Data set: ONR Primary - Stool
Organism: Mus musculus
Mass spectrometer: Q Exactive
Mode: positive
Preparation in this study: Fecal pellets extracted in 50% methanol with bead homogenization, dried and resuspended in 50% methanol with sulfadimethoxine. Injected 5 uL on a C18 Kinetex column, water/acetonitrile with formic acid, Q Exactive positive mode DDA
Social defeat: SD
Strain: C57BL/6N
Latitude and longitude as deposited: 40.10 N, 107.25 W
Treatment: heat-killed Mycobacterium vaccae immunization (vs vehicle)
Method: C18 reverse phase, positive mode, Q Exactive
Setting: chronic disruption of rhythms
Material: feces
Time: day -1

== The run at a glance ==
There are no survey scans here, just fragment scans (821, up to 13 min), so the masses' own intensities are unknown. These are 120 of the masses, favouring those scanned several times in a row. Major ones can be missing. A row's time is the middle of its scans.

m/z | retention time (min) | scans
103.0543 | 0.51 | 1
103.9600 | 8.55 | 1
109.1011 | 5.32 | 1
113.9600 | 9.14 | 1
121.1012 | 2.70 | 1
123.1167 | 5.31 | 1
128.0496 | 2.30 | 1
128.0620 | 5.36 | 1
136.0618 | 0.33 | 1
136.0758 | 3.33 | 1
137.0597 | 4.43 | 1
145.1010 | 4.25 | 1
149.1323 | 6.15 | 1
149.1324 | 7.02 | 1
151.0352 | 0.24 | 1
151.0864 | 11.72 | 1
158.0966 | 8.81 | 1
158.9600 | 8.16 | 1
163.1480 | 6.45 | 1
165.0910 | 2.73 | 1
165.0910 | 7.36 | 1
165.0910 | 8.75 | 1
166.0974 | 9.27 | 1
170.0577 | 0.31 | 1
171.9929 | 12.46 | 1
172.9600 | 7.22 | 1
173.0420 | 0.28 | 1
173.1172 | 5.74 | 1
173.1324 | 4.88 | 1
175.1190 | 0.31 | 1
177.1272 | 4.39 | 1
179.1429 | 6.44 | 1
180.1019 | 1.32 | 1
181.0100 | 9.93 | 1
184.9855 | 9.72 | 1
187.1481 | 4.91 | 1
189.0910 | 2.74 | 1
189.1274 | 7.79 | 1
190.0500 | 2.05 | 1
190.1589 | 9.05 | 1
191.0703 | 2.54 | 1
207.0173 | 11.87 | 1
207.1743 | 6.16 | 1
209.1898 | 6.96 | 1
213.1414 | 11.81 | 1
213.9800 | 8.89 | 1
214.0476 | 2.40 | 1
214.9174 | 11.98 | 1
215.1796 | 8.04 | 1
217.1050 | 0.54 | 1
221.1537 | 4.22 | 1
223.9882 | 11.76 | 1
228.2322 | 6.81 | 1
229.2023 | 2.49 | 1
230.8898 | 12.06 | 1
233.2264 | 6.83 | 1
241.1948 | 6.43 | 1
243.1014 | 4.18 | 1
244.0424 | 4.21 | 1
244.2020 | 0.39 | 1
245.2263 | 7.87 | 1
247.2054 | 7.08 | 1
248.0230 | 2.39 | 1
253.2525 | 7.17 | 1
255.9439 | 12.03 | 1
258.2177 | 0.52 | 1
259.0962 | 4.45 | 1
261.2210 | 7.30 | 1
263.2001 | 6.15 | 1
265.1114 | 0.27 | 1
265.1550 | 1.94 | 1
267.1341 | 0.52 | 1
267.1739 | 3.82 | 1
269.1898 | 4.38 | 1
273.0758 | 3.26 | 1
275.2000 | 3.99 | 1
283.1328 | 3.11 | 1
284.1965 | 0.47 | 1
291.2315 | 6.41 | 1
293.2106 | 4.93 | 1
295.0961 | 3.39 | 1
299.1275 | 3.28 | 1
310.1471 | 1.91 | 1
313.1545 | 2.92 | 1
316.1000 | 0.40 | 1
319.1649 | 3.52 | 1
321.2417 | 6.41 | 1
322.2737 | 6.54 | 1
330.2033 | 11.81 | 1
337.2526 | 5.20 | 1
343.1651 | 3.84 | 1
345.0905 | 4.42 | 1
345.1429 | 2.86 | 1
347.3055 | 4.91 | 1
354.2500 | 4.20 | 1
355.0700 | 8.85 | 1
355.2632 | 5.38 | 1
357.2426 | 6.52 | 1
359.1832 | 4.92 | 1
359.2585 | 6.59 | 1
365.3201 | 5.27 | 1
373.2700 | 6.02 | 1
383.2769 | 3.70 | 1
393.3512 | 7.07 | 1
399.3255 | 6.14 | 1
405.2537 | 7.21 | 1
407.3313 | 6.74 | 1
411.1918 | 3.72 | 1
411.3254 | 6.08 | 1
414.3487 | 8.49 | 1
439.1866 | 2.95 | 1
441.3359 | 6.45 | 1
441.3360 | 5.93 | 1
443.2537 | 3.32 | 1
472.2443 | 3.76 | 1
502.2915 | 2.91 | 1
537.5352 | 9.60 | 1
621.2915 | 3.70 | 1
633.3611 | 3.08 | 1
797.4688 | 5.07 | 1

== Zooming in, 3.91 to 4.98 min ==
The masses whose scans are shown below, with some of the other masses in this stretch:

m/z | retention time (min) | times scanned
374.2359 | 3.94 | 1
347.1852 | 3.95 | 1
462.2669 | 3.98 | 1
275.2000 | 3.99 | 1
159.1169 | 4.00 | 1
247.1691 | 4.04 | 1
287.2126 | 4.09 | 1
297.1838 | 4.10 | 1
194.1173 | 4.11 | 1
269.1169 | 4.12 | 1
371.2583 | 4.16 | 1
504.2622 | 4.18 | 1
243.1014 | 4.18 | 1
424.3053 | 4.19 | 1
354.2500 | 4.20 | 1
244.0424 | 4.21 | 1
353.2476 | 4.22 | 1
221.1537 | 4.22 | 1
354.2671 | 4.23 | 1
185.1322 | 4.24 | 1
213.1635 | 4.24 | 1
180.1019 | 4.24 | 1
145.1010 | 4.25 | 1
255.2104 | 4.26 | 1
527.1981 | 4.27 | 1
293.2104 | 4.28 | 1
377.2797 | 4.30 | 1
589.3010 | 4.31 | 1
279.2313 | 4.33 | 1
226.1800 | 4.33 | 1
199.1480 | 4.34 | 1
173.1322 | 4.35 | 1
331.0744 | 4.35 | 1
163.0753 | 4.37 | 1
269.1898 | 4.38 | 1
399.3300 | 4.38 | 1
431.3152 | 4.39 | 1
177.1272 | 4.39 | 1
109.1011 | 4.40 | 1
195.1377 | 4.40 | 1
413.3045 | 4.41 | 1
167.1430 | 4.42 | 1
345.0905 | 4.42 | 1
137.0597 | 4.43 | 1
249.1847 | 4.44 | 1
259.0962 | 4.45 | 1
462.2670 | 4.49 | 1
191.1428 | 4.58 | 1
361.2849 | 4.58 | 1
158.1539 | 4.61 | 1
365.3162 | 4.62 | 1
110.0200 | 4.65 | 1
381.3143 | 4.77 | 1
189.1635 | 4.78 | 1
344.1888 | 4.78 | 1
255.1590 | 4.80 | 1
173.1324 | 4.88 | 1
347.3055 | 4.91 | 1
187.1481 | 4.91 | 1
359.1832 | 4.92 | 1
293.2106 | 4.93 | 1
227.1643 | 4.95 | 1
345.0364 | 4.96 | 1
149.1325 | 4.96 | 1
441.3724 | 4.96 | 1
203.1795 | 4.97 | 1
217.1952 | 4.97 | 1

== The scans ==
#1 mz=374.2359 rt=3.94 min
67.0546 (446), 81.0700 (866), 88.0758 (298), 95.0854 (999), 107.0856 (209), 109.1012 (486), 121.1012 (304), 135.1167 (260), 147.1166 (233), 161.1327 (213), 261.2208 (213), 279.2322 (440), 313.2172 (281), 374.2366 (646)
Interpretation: Ranked ion formulas (unconfirmed): C19H36NO4S+, score 0.81. Top candidate: [M+H]+ of C19H35NO4S. Under C19H36NO4S+: assigned ions: 95.0854 C7H11+, 81.0700 C6H9+.

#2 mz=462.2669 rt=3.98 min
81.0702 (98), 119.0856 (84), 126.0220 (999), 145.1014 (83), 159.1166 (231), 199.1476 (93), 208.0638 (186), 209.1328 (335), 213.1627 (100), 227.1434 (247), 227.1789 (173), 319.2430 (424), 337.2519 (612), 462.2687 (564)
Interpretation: Fragments: 337.2519 C24H33O+, 319.2430 C24H31+, 227.1434 C16H19O+, 209.1328 C16H17+, 159.1166 C12H15+, 126.0220 C2H8NO3S+. Tentative composition C26H40NO4S+. (p = 0.64)

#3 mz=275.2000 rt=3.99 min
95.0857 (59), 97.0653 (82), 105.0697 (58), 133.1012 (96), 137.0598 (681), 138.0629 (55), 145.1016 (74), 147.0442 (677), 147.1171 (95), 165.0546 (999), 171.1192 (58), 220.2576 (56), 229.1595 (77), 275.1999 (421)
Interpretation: Peaks explained: 147.0442 C9H7O2+, 137.0598 C8H9O2+. The ion is C18H27O2+. (p = 0.99)

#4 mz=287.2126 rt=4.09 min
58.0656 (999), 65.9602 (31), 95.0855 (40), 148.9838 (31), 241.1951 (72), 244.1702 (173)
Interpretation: Ranked ion formulas (unconfirmed): C18H27N2O+, score 0.40. Low-mass fragments fit 58.0656 C3H8N+.

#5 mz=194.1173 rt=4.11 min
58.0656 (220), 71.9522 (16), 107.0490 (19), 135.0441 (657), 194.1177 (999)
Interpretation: Fragment formulas: 135.0441 C8H7O2+, 58.0656 C3H8N+. [M]+ of C11H16NO2; best candidate, uncertain: (4-carboxyphenyl)methyl-trimethylazanium, C[N+](C)(C)Cc1ccc(C(=O)O)cc1. (p = 0.58).
Possible structures for C11H16NO2 [M]+ (probability): (4-carboxyphenyl)methyl-trimethylazanium, C[N+](C)(C)Cc1ccc(C(=O)O)cc1, p=0.58; (3-carboxyphenyl)methyl-trimethylazanium, C[N+](C)(C)Cc1cccc(C(=O)O)c1, p=0.06; not listed, p=0.36

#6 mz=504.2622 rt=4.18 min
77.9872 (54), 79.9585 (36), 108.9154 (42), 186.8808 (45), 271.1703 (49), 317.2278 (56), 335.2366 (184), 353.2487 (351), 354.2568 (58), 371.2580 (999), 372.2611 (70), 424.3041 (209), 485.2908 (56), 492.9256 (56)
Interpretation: The ion is C24H42NO8S+. This scan alone may not settle the call.

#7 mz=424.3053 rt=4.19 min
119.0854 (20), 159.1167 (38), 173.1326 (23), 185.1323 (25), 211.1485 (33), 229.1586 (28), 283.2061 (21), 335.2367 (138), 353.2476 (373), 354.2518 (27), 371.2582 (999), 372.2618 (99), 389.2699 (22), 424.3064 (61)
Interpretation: [M+NH4]+ of C24H38O5; probably 3-Dehydrocholic acid, CC(CCC(=O)O)C1CCC2C3C(O)CC4CC(=O)CCC4(C)C3CC(O)C12C or a near isomer. (p = 0.88).
Possible structures for C24H38O5 [M+NH4]+ (probability): 3-Dehydrocholic acid, CC(CCC(=O)O)C1CCC2C3C(O)CC4CC(=O)CCC4(C)C3CC(O)C12C, p=0.39; not listed, p=0.61

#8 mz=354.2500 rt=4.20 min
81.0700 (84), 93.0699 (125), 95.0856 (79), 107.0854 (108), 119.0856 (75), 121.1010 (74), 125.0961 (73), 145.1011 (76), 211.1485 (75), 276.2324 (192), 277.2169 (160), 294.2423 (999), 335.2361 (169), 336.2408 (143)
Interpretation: Tentative composition C24H33O2+. The selected precursor is its M+1 isotope peak.

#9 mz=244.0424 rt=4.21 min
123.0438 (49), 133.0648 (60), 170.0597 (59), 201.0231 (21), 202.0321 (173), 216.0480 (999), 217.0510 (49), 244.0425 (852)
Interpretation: Tentative composition C13H10NO2S+. (p = 0.78)

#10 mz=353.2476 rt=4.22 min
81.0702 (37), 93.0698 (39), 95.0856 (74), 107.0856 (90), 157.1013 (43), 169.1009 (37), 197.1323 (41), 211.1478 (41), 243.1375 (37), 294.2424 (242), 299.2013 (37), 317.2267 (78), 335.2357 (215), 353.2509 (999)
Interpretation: Losses from the precursor: 2 H2O to 317.2267. Low-mass fragments fit 157.1013 C12H13+, 107.0856 C8H11+, 95.0856 C7H11+, 93.0698 C7H9+, 81.0702 C6H9+.

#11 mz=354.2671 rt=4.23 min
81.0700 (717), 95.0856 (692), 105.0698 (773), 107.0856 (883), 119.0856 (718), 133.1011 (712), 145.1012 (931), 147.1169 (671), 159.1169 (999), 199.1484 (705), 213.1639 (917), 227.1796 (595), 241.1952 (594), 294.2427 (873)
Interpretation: Low-mass fragments fit 145.1012 C11H13+, 119.0856 C9H11+, 107.0856 C8H11+, 105.0698 C8H9+, 81.0700 C6H9+.

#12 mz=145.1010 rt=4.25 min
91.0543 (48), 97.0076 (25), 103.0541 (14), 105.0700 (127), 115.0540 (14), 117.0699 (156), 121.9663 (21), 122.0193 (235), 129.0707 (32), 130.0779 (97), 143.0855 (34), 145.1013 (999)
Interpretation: Peaks explained: 129.0707 C10H9+, 117.0699 C9H9+, 115.0540 C9H7+, 105.0700 C8H9+, 103.0541 C8H7+, 91.0543 C7H7+. The ion is C11H13+. (p = 1.00).
Possible structures for C11H14O [M+H-H2O]+ (probability): 4-methyl-1,2,3,4-tetrahydronaphthalen-1-ol, CC1CCC(O)c2ccccc21, p=0.04; 1-methyl-3,4-dihydro-2H-naphthalen-1-ol, CC1(O)CCCc2ccccc21, p=0.04; 2,2-dimethyl-1,3-dihydroinden-1-ol, CC1(C)Cc2ccccc2C1O, p=0.03; not listed, p=0.89

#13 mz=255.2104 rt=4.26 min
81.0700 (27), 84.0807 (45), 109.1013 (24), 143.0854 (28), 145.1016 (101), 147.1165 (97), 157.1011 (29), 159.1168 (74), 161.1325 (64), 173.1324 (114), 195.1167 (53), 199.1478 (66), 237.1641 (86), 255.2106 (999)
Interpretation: Losses from the precursor: C4H8 to 199.1478. Low-mass fragments fit 173.1324 C13H17+, 161.1325 C12H17+, 159.1168 C12H15+, 147.1165 C11H15+, 145.1016 C11H13+.

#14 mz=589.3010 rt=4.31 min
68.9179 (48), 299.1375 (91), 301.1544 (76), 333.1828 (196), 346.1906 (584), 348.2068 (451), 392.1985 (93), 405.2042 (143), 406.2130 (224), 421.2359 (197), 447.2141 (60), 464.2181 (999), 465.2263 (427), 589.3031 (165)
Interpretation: Peaks explained: 464.2181 C26H30N3O5+, 348.2068 C22H26N3O+, 346.1906 C22H24N3O+. Likely formula C33H40N4O6 ([M+H]+, ion C33H41N4O6+). (p = 0.83). Class: Tetrapyrroles and derivatives.
Possible structures for C33H40N4O6 [M+H]+ (probability): CC=C1C(=CC2=NC(=Cc3[nH]c(CC4NC(=O)C(CC)=C4C)c(C)c3CCC(=O)O)C(CCC(=O)O)=C2C)NC(=O)C1C (in silico), p=0.10; not listed, p=0.90

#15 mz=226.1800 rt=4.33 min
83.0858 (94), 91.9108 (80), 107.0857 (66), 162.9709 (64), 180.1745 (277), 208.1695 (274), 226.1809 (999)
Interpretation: Likely formula C13H23NO2 ([M+H]+, ion C13H24NO2+). (p = 0.84)

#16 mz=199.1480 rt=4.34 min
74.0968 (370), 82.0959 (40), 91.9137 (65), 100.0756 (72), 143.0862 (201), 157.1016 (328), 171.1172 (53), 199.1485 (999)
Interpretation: The ion is C15H19+. (p = 1.00)

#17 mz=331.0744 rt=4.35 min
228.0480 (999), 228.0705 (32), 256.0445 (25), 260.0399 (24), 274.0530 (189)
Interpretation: Assigned ions: 274.0530 C14H12NO3S+, 228.0480 C13H10NOS+. Likely formula C16H14N2O4S ([M+H]+, ion C16H15N2O4S+). (p = 0.75)

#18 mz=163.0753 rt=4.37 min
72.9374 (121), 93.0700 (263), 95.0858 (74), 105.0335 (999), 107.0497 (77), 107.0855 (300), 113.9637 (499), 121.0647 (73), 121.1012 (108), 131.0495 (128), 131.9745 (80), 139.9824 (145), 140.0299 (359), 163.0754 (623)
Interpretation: The ion is C10H11O2+. This scan alone may not settle the call. (p = 0.98).
Possible structures for C10H10O2 [M+H]+ (probability): Allyl benzoate, C=CCOC(=O)c1ccccc1, p=0.34; Benzoylacetone, CC(=O)CC(=O)c1ccccc1, p=0.09; cyclopropyl benzoate, O=C(OC1CC1)c1ccccc1, p=0.05; not listed, p=0.52

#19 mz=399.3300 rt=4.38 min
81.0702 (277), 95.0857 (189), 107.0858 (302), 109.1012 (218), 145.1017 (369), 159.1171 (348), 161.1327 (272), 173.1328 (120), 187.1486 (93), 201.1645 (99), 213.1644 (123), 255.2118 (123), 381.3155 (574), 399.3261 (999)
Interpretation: Low-mass fragments fit 161.1327 C12H17+, 159.1171 C12H15+, 145.1017 C11H13+, 107.0858 C8H11+, 81.0702 C6H9+.

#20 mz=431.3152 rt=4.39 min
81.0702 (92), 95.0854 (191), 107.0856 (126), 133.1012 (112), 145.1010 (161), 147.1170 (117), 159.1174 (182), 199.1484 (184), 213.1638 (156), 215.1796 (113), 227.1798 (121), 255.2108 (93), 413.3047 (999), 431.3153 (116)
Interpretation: Peaks explained: 413.3047 C27H41O3+, 199.1484 C15H19+, 95.0854 C7H11+. The ion is C27H43O4+. (p = 1.00)

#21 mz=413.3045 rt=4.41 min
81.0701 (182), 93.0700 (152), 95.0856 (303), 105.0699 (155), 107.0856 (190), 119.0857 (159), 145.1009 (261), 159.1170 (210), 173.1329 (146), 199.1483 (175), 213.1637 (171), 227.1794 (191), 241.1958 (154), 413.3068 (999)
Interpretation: Level 3: related to the [M+H-H2O]+ ion of 9-acetyl-17-hydroxy-10,14-dimethyl-20-oxahexacyclo[11.9.0.0<2,10>.0<4,9>.0<14, 19>.0<19,21>]docosane, CC(=O)C12CCCCC1CC1C3CC4OC45CC(O)CCC5(C)C3CCC12C, with +C2H4O (+44.0262 Da). Ion formula C27H41O3+. The link is tentative.

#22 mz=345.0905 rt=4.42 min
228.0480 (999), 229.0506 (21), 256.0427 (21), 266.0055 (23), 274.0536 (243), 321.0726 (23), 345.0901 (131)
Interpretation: Ranked ion formulas (unconfirmed): C17H17N2O4S+, score 0.56; C11H18N2NaO9+, score 0.12. Top candidate: [M+H]+ of C17H16N2O4S.

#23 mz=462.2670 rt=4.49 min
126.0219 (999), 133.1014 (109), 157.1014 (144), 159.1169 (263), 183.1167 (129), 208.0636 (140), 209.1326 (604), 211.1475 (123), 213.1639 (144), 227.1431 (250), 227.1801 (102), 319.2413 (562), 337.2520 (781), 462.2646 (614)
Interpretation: Ranked ion formulas (unconfirmed): C26H40NO4S+, score 0.87. Top candidate: [M+H]+ of C26H39NO4S. Under C26H40NO4S+: fragments: 337.2520 C24H33O+, 209.1326 C16H17+, 126.0219 C2H8NO3S+.

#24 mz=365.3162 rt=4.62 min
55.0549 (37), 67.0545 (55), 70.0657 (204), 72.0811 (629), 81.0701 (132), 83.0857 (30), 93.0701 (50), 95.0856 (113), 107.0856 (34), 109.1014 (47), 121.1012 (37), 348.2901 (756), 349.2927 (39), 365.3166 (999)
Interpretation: Fragments: 348.2901 C22H38NO2+, 72.0811 C4H10N+, 70.0657 C4H8N+. A weak lead: FA 18:3;O amide of putrescine, C22H40N2O2, [M+H]+. (p = 0.83)

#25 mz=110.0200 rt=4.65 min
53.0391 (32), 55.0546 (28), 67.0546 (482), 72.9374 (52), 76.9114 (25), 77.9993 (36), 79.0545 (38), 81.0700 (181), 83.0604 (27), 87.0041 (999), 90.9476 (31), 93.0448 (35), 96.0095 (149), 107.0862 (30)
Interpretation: Unknown.

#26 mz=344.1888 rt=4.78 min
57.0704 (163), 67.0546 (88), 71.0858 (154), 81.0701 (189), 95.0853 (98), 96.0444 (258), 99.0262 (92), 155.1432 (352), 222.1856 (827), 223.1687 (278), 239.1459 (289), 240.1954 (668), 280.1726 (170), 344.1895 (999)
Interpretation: Assigned product ions: 240.1954 C14H26NO2+, 239.1459 C14H23OS+, 222.1856 C14H24NO+, 155.1432 C10H19O+. Likely formula C17H29NO4S ([M+H]+, ion C17H30NO4S+). (p = 0.75)

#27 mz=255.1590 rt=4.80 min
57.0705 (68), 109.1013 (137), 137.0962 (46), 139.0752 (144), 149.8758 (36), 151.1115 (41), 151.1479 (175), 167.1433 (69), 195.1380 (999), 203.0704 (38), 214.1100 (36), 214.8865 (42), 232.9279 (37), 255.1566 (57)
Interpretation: Assigned product ions: 195.1380 C12H19O2+, 151.1479 C11H19+, 139.0752 C8H11O2+, 109.1013 C8H13+. Likely formula C14H22O4 ([M+H]+, ion C14H23O4+). (p = 0.87)

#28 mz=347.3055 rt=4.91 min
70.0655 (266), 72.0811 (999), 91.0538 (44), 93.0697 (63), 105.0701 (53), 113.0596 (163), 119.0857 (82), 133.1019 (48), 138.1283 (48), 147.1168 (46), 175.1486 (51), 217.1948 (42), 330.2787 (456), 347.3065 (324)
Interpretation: Assigned ions: 330.2787 C22H36NO+, 119.0857 C9H11+, 105.0701 C8H9+, 93.0697 C7H9+, 72.0811 C4H10N+, 70.0655 C4H8N+. The ion is C22H39N2O+. (p = 1.00)

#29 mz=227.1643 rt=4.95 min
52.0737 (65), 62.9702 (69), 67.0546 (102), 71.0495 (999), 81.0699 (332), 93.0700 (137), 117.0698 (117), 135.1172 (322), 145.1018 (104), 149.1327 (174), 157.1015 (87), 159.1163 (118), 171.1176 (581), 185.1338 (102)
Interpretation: Fragments: 81.0699 C6H9+, 71.0495 C4H7O+. The ion is C13H23O3+. (p = 0.95)

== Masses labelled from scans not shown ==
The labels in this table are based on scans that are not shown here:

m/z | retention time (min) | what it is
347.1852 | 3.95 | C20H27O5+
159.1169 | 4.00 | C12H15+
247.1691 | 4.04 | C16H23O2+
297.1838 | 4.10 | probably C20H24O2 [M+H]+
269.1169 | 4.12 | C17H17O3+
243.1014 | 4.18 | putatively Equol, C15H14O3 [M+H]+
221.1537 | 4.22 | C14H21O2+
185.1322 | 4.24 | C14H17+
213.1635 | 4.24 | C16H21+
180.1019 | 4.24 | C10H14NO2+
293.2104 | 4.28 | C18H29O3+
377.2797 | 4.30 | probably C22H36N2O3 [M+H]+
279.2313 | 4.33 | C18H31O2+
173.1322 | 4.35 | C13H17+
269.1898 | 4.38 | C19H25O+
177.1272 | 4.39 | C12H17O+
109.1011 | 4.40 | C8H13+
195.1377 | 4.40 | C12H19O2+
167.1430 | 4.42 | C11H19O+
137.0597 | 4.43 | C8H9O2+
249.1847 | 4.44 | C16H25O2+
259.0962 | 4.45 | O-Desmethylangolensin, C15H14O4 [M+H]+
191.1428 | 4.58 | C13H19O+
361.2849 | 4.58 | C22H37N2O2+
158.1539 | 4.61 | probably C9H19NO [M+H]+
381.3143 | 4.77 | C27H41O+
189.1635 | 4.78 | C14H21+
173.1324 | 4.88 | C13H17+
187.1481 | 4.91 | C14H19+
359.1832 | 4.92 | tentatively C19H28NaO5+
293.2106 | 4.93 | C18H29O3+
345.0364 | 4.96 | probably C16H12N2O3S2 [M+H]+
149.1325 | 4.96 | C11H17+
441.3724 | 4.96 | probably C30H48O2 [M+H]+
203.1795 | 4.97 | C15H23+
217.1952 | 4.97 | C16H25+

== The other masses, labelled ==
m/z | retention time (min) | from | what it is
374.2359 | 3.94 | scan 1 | unknown
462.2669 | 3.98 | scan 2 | tentatively C26H40NO4S+
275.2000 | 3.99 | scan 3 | C18H27O2+
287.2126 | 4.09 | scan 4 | unknown
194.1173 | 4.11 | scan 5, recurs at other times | tentatively (4-carboxyphenyl)methyl-trimethylazanium, C11H16NO2 [M]+, usually a lab contaminant (perhaps background, or a peak's tail)
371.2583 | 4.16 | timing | probably [M+H-2H2O]+ of the molecule that gives 424.3053 (likely 3-Dehydrocholic acid or an isomer)
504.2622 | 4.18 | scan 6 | probably C24H42NO8S+
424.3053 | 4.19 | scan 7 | likely 3-Dehydrocholic acid or an isomer, C24H38O5 [M+NH4]+
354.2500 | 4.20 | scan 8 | perhaps an isotope peak of C24H33O2+
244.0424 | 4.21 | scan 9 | tentatively C13H10NO2S+
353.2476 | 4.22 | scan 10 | unknown
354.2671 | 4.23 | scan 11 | unknown
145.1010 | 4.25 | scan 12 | C11H13+
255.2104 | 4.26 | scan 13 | unknown
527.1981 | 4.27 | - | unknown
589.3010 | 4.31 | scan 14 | probably C33H40N4O6 [M+H]+
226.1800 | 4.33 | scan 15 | probably C13H23NO2 [M+H]+
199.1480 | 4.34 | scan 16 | C15H19+
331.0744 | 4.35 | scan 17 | probably C16H14N2O4S [M+H]+
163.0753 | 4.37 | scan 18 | probably C10H11O2+
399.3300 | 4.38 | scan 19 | unknown
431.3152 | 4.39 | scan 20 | C27H43O4+
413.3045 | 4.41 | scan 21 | C27H41O3+
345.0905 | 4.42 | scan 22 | unknown
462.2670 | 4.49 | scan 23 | unknown
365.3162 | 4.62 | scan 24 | tentatively FA 18:3;O amide of putrescine, C22H40N2O2 [M+H]+
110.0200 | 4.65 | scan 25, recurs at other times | unknown (perhaps background, or a peak's tail)
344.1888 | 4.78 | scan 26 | probably C17H29NO4S [M+H]+
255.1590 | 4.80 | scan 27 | probably C14H22O4 [M+H]+
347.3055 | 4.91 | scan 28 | C22H39N2O+
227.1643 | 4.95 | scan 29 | C13H23O3+

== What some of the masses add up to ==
- At 4.19 min, 2 masses probably come from one molecule, likely 3-Dehydrocholic acid or an isomer (C24H38O5): 424.3053 [M+NH4]+ and 371.2583 [M+H-2H2O]+.